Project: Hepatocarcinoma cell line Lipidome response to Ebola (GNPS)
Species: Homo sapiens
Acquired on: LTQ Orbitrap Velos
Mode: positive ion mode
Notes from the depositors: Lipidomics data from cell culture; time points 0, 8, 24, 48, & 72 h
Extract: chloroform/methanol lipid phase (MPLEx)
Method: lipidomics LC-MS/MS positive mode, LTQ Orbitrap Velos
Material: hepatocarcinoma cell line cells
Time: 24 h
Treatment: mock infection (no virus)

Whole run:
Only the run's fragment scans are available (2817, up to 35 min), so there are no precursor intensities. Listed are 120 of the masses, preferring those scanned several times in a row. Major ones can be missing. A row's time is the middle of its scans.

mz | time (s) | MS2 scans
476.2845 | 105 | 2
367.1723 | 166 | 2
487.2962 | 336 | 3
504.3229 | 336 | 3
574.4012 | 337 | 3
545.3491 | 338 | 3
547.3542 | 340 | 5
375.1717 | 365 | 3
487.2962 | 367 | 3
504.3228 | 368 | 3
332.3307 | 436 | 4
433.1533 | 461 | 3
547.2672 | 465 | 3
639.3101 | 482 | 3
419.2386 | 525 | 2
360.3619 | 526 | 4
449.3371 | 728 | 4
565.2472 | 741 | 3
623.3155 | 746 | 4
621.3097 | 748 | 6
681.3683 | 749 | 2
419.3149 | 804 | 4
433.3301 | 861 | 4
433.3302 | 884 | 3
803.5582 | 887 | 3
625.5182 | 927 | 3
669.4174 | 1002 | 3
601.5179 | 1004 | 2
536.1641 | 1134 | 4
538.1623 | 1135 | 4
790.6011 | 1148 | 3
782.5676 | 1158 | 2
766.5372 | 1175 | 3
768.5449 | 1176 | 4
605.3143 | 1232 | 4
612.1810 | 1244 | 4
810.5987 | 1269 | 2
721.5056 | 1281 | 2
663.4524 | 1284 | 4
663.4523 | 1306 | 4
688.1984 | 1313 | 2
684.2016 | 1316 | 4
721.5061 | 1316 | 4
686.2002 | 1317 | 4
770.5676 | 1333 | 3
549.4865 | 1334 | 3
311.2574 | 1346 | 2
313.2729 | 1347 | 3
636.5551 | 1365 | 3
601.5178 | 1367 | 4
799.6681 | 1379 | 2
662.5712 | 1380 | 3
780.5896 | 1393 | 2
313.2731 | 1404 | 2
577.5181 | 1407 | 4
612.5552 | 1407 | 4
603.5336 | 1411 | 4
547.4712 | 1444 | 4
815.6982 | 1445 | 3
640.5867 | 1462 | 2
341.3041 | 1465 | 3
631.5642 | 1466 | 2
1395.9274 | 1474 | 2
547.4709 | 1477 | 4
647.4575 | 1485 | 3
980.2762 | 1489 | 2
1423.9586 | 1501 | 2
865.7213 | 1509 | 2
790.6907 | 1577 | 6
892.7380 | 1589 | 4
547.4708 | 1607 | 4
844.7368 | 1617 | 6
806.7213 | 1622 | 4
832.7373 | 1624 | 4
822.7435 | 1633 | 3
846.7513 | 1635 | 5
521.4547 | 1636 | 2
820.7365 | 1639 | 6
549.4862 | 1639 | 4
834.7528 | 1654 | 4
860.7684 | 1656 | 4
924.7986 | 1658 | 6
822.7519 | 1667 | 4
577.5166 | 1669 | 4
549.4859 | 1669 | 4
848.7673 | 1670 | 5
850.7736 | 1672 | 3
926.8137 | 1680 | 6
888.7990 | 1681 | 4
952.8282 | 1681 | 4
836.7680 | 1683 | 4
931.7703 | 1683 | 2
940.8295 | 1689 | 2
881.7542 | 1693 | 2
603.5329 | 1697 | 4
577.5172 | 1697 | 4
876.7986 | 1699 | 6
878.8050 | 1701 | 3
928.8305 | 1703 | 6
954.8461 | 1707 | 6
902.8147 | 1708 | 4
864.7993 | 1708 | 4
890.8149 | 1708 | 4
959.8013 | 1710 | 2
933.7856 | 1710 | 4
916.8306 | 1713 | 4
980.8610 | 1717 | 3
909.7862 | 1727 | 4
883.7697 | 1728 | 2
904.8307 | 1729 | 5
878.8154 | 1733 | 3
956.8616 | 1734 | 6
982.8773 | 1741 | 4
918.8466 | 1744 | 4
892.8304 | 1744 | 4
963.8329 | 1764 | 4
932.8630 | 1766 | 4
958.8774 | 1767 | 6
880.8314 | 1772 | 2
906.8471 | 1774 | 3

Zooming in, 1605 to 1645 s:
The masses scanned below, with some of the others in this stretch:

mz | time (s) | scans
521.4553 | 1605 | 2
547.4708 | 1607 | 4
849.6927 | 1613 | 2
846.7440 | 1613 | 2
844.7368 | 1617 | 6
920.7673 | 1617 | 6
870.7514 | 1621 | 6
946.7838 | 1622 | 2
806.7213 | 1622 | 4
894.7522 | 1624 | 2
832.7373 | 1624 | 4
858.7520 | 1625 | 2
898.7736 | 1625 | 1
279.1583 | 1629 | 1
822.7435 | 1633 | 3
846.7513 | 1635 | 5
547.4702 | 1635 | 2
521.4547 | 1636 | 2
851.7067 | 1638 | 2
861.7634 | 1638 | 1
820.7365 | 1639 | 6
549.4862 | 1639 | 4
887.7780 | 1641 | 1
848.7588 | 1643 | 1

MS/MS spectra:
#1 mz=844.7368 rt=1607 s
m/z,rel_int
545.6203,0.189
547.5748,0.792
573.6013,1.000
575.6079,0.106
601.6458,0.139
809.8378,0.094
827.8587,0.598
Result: Ion formula probably C53H98NO6+. A better scan would help confirm this.

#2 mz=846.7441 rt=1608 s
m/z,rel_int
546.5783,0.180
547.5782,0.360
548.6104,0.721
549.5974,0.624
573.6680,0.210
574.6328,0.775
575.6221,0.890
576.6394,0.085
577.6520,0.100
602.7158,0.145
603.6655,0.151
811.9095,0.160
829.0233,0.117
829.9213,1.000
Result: Ion formula probably C53H98NO6+. The selected precursor is its M+2 isotope peak.

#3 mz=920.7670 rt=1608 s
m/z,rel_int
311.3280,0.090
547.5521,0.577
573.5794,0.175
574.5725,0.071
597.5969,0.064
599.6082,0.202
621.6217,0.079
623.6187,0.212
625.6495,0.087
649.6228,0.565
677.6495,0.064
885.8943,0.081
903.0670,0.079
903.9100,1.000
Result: Ion formula probably C59H102NO6+.

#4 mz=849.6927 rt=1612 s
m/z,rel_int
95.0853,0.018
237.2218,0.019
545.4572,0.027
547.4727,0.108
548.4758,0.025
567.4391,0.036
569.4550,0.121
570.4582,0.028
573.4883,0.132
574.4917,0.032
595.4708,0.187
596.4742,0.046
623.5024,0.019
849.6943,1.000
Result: Ion formula probably C53H94NaO6+.
Peaks: 849.6943 = precursor; 573.4883 = C37H65O4+; 547.4727 = C35H63O4+; 545.4572 = C35H61O4+; 237.2218 = C16H29O+; 95.0853 = C7H11+

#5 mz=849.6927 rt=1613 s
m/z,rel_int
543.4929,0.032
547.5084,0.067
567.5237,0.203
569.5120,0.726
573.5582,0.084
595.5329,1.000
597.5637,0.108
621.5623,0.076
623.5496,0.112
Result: Ion formula probably C53H94NaO6+. A better scan would help confirm this.

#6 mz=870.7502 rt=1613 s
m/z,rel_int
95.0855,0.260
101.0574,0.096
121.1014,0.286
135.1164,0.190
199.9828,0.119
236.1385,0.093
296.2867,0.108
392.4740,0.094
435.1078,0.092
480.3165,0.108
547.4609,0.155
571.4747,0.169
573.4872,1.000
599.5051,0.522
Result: Level 3: TG 52:5 | C55H96O6 | [M+NH4]+. Sum composition; the individual chains are not resolved.
Peaks: 599.5051 = C39H67O4+; 573.4872 = C37H65O4+; 547.4609 = C34H61NO4+•; 135.1164 = C10H15+; 121.1014 = C9H13+; 95.0855 = C7H11+

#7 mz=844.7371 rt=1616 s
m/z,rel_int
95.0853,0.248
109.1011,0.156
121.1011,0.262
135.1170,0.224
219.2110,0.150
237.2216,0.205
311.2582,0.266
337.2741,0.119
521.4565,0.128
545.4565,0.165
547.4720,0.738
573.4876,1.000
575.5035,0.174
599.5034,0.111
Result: Level 3: TG 50:4 | C53H94O6 | [M+NH4]+.
Peaks: 599.5034 = C39H67O4+; 575.5035 = C37H67O4+; 573.4876 = C37H65O4+; 547.4720 = C35H63O4+; 545.4565 = C35H61O4+; 521.4565 = C33H61O4+; 337.2741 = C21H37O3+; 311.2582 = C19H35O3+; 237.2216 = C16H29O+; 219.2110 = C16H27+; 135.1170 = C10H15+; 121.1011 = C9H13+; 109.1011 = C8H13+; 95.0853 = C7H11+

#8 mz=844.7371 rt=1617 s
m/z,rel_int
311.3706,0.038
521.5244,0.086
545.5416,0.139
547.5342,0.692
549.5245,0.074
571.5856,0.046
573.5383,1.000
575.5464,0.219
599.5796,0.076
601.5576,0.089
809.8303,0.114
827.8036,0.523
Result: Composition C53H98NO6+; not identified further. A better scan would help confirm this.

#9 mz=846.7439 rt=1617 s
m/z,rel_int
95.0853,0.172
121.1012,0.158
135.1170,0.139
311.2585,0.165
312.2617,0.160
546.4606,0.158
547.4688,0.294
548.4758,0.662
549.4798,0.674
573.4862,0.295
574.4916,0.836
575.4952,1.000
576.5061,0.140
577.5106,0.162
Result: Ion formula probably C53H98NO6+. The selected precursor is its M+2 isotope peak.

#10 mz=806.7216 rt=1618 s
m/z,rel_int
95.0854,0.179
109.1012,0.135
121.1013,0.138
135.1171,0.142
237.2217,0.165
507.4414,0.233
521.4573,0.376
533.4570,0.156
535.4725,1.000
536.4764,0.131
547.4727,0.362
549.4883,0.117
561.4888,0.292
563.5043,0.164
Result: [M+NH4]+ of TG 47:2, C50H92O6 (rule-based lipid annotation).
Peaks: 563.5043 = C36H67O4+; 561.4888 = C36H65O4+; 549.4883 = C35H65O4+; 547.4727 = C35H63O4+; 535.4725 = C34H63O4+; 533.4570 = C34H61O4+; 521.4573 = C33H61O4+; 507.4414 = C32H59O4+; 237.2217 = C16H29O+; 135.1171 = C10H15+; 121.1013 = C9H13+; 109.1012 = C8H13+; 95.0854 = C7H11+

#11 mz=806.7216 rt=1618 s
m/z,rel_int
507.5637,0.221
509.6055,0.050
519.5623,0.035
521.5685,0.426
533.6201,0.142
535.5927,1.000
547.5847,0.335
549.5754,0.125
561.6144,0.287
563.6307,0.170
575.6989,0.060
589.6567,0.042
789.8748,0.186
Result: Ion formula probably C50H96NO6+. A better scan would help confirm this.

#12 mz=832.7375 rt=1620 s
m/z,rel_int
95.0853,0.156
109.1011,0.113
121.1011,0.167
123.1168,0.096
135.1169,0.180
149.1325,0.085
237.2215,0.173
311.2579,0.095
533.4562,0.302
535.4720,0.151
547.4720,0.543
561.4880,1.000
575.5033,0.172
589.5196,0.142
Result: triacylglycerol; TG 49:3; C52H94O6; [M+NH4]+.
Peaks: 589.5196 = C38H69O4+; 575.5033 = C37H67O4+; 561.4880 = C36H65O4+; 547.4720 = C35H63O4+; 535.4720 = C34H63O4+; 533.4562 = C34H61O4+; 311.2579 = C19H35O3+; 237.2215 = C16H29O+; 149.1325 = C11H17+; 135.1169 = C10H15+; 123.1168 = C9H15+; 121.1011 = C9H13+; 109.1011 = C8H13+; 95.0853 = C7H11+

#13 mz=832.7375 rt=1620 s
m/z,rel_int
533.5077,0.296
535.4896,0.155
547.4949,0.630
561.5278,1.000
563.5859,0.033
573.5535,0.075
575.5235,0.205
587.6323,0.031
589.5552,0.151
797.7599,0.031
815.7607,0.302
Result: Ion formula probably C52H98NO6+.

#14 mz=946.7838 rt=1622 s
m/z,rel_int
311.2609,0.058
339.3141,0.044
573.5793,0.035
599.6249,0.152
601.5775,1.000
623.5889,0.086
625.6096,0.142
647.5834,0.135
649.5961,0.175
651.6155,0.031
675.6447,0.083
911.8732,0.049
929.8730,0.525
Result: Likely formula C61H100O6 ([M+NH4]+, ion C61H104NO6+). (p = 1.00). Class: Glycerolipids.
Peaks: 675.6447 = C48H83O+; 647.5834 = C41H77NO4+•; 601.5775 = C37H77O5+

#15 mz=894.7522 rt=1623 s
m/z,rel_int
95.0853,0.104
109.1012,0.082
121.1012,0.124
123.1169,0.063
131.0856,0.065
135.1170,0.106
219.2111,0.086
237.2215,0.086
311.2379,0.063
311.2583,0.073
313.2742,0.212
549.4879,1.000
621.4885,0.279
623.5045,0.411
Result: [M+NH4]+ of TG 54:7, C57H96O6 (rule-based lipid annotation).
Peaks: 623.5045 = C41H67O4+; 621.4885 = C41H65O4+; 549.4879 = C35H65O4+; 313.2742 = C19H37O3+; 311.2583 = C19H35O3+; 311.2379 = C22H31O+; 237.2215 = C16H29O+; 219.2111 = C16H27+; 135.1170 = C10H15+; 131.0856 = C10H11+; 123.1169 = C9H15+; 121.1012 = C9H13+; 109.1012 = C8H13+; 95.0853 = C7H11+

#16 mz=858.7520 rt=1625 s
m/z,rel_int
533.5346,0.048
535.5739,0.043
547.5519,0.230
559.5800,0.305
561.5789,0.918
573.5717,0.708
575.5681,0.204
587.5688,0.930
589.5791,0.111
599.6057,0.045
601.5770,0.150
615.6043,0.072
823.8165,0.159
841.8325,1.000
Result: Ion formula probably C54H100NO6+.

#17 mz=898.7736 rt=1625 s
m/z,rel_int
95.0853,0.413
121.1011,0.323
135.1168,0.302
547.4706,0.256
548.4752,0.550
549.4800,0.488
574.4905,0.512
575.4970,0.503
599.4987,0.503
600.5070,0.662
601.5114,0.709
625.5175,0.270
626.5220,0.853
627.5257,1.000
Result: Ion formula probably C57H102NO6+. The selected precursor is its M+2 isotope peak.

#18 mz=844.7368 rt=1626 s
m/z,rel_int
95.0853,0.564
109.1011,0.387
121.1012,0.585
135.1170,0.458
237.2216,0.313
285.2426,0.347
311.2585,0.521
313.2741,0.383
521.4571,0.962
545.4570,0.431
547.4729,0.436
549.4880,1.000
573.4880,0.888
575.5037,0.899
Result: triacylglycerol; TG 50:4; C53H94O6; [M+NH4]+.
Peaks: 575.5037 = C37H67O4+; 573.4880 = C37H65O4+; 549.4880 = C35H65O4+; 547.4729 = C35H63O4+; 545.4570 = C35H61O4+; 521.4571 = C33H61O4+; 313.2741 = C19H37O3+; 311.2585 = C19H35O3+; 285.2426 = C17H33O3+; 237.2216 = C16H29O+; 135.1170 = C10H15+; 121.1012 = C9H13+; 109.1011 = C8H13+; 95.0853 = C7H11+

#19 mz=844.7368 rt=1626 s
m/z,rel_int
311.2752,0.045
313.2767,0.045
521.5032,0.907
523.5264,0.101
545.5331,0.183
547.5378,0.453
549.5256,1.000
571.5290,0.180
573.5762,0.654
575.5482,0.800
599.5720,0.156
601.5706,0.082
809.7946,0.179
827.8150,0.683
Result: Ion formula probably C53H98NO6+.

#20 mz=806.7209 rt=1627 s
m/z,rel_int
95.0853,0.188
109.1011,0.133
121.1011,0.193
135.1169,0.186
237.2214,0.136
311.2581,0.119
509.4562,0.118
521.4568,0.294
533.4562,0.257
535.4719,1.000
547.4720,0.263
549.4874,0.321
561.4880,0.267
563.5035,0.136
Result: triacylglycerol; TG 47:2; C50H92O6; [M+NH4]+. Only the total of carbons and double bonds is known.
Peaks: 563.5035 = C36H67O4+; 561.4880 = C36H65O4+; 549.4874 = C35H65O4+; 547.4720 = C35H63O4+; 535.4719 = C34H63O4+; 533.4562 = C34H61O4+; 521.4568 = C33H61O4+; 509.4562 = C32H61O4+; 311.2581 = C19H35O3+; 237.2214 = C16H29O+; 135.1169 = C10H15+; 121.1011 = C9H13+; 109.1011 = C8H13+; 95.0853 = C7H11+

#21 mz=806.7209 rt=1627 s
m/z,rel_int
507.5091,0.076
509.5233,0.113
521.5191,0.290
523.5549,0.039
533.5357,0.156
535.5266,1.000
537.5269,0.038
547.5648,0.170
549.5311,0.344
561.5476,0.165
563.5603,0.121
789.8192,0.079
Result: Composition C50H96NO6+; not identified further. A better scan would help confirm this.

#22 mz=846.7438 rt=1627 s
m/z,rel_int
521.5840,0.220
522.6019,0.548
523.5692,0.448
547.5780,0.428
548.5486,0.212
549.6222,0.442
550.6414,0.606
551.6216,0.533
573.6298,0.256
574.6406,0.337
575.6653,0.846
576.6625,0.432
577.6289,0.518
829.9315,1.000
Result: Ion formula probably C53H98NO6+. The selected precursor is its M+2 isotope peak.

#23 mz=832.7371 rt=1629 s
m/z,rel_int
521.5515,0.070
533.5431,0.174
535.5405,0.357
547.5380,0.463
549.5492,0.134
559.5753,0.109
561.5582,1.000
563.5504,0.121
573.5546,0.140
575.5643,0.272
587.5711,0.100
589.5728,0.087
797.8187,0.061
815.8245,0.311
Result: Ion formula probably C52H98NO6+.

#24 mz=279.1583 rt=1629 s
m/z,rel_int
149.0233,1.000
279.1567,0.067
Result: Likely formula C16H22O4 ([M+H]+, ion C16H23O4+). (p = 0.83). Class: Benzene and substituted derivatives.
Peaks: 279.1567 = precursor; 149.0233 = C8H5O3+ loss of C8H18O
Structure candidates for C16H22O4 [M+H]+, most likely first: Diisobutyl phthalate, CC(C)COC(=O)c1ccccc1C(=O)OCC(C)C: 0.29; Dibutyl phthalate, CCCCOC(=O)c1ccccc1C(=O)OCCCC: 0.08; Octyl hydrogen phthalate, CCCCCCCCOC(=O)c1ccccc1C(=O)O: 0.07; something else: 0.56

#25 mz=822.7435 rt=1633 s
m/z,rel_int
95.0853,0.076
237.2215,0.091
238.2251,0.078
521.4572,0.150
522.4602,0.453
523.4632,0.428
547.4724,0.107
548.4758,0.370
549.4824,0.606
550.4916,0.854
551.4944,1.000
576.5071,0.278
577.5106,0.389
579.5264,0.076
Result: Ion formula probably C51H98NO6+. The selected precursor is its M+2 isotope peak.

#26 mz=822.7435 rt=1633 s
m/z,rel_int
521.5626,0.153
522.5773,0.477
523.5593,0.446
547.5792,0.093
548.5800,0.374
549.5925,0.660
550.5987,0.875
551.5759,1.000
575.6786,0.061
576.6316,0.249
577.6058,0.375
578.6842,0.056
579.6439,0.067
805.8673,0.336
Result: Ion formula probably C51H98NO6+. The selected precursor is its M+2 isotope peak.

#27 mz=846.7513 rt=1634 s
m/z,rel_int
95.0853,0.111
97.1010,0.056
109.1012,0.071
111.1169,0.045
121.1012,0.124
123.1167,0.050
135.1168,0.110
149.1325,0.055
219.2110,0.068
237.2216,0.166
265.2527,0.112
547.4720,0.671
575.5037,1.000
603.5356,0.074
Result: [M+NH4]+ of TG 50:3, C53H96O6 (rule-based lipid annotation).
Peaks: 603.5356 = C39H71O4+; 575.5037 = C37H67O4+; 547.4720 = C35H63O4+; 265.2527 = C18H33O+; 237.2216 = C16H29O+; 219.2110 = C16H27+; 149.1325 = C11H17+; 135.1168 = C10H15+; 123.1167 = C9H15+; 121.1012 = C9H13+; 111.1169 = C8H15+; 109.1012 = C8H13+; 97.1010 = C7H13+; 95.0853 = C7H11+

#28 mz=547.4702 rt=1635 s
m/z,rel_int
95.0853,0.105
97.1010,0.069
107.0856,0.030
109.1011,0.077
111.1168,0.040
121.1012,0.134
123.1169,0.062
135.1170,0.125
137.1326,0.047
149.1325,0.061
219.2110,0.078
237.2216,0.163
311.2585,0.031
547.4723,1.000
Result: Composition C35H63O4+; not identified further. (p = 0.97). Class: Glycerolipids.
Peaks: 547.4723 = precursor; 311.2585 = C19H35O3+; 237.2216 = C16H29O+; 219.2110 = C16H27+; 149.1325 = C11H17+; 137.1326 = C10H17+; 135.1170 = C10H15+; 123.1169 = C9H15+; 121.1012 = C9H13+; 111.1168 = C8H15+; 109.1011 = C8H13+; 107.0856 = C8H11+; 97.1010 = C7H13+; 95.0853 = C7H11+

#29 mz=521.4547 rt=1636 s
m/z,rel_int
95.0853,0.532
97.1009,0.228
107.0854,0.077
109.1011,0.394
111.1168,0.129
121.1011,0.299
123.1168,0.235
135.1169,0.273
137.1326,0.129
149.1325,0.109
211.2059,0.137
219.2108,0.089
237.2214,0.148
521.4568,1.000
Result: Composition C33H61O4+; not identified further. (p = 1.00). Class: Glycerolipids.
Peaks: 521.4568 = precursor; 237.2214 = C16H29O+; 219.2108 = C16H27+; 211.2059 = C14H27O+; 149.1325 = C11H17+; 137.1326 = C10H17+; 135.1169 = C10H15+; 123.1168 = C9H15+; 121.1011 = C9H13+; 111.1168 = C8H15+; 109.1011 = C8H13+; 107.0854 = C8H11+; 97.1009 = C7H13+; 95.0853 = C7H11+

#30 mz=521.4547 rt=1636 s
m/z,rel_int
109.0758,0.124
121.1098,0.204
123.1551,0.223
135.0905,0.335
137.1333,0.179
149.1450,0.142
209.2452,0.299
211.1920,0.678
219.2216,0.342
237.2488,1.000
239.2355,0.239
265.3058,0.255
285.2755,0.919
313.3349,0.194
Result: Ion formula probably C33H61O4+. A better scan would help confirm this. Some main peaks are unassigned, so the spectrum may be mixed.

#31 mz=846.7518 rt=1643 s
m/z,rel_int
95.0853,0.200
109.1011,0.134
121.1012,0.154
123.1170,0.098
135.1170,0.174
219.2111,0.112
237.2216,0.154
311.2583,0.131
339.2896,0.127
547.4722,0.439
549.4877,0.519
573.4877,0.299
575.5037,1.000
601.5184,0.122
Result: Level 3: TG 50:3 | C53H96O6 | [M+NH4]+. Only the total of carbons and double bonds is known.
Peaks: 601.5184 = C39H69O4+; 575.5037 = C37H67O4+; 573.4877 = C37H65O4+; 549.4877 = C35H65O4+; 547.4722 = C35H63O4+; 339.2896 = C21H39O3+; 311.2583 = C19H35O3+; 237.2216 = C16H29O+; 219.2111 = C16H27+; 135.1170 = C10H15+; 123.1170 = C9H15+; 121.1012 = C9H13+; 109.1011 = C8H13+; 95.0853 = C7H11+

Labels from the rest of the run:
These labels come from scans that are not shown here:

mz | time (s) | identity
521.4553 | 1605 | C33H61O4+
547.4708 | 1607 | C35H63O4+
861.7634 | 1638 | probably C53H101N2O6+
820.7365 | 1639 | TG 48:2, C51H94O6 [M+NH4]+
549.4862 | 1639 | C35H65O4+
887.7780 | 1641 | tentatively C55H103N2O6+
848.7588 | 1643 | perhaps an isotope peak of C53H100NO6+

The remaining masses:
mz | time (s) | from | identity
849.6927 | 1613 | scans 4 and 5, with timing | probably [M+Na]+ of the molecule that gives 844.7368 (TG 50:4)
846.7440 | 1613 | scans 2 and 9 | perhaps an isotope peak of C53H98NO6+
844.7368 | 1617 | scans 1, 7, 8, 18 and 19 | TG 50:4, C53H94O6 [M+NH4]+
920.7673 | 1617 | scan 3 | tentatively C59H102NO6+
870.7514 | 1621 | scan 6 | TG 52:5, C55H96O6 [M+NH4]+
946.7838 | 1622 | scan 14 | probably C61H100O6 [M+NH4]+
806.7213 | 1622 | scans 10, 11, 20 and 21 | TG 47:2, C50H92O6 [M+NH4]+
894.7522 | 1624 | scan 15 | TG 54:7, C57H96O6 [M+NH4]+
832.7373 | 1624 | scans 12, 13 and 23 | TG 49:3, C52H94O6 [M+NH4]+
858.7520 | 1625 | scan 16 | tentatively C54H100NO6+
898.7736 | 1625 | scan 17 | perhaps an isotope peak of C57H102NO6+
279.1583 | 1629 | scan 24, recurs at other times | probably C16H22O4 [M+H]+ (perhaps background, or a peak's tail)
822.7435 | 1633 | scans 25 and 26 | perhaps an isotope peak of C51H98NO6+
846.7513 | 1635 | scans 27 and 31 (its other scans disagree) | TG 50:3, C53H96O6 [M+NH4]+
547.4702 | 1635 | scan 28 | C35H63O4+
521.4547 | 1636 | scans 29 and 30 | C33H61O4+
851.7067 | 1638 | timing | probably [M+Na]+ of the molecule that gives 846.7513 (TG 50:3)

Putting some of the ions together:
- At 1617 s, 2 masses probably come from one molecule, TG 50:4 (C53H94O6): 844.7368 [M+NH4]+ and 849.6927 [M+Na]+.
- At 1635 s, 2 masses probably come from one molecule, TG 50:3 (C53H96O6): 846.7513 [M+NH4]+ and 851.7067 [M+Na]+.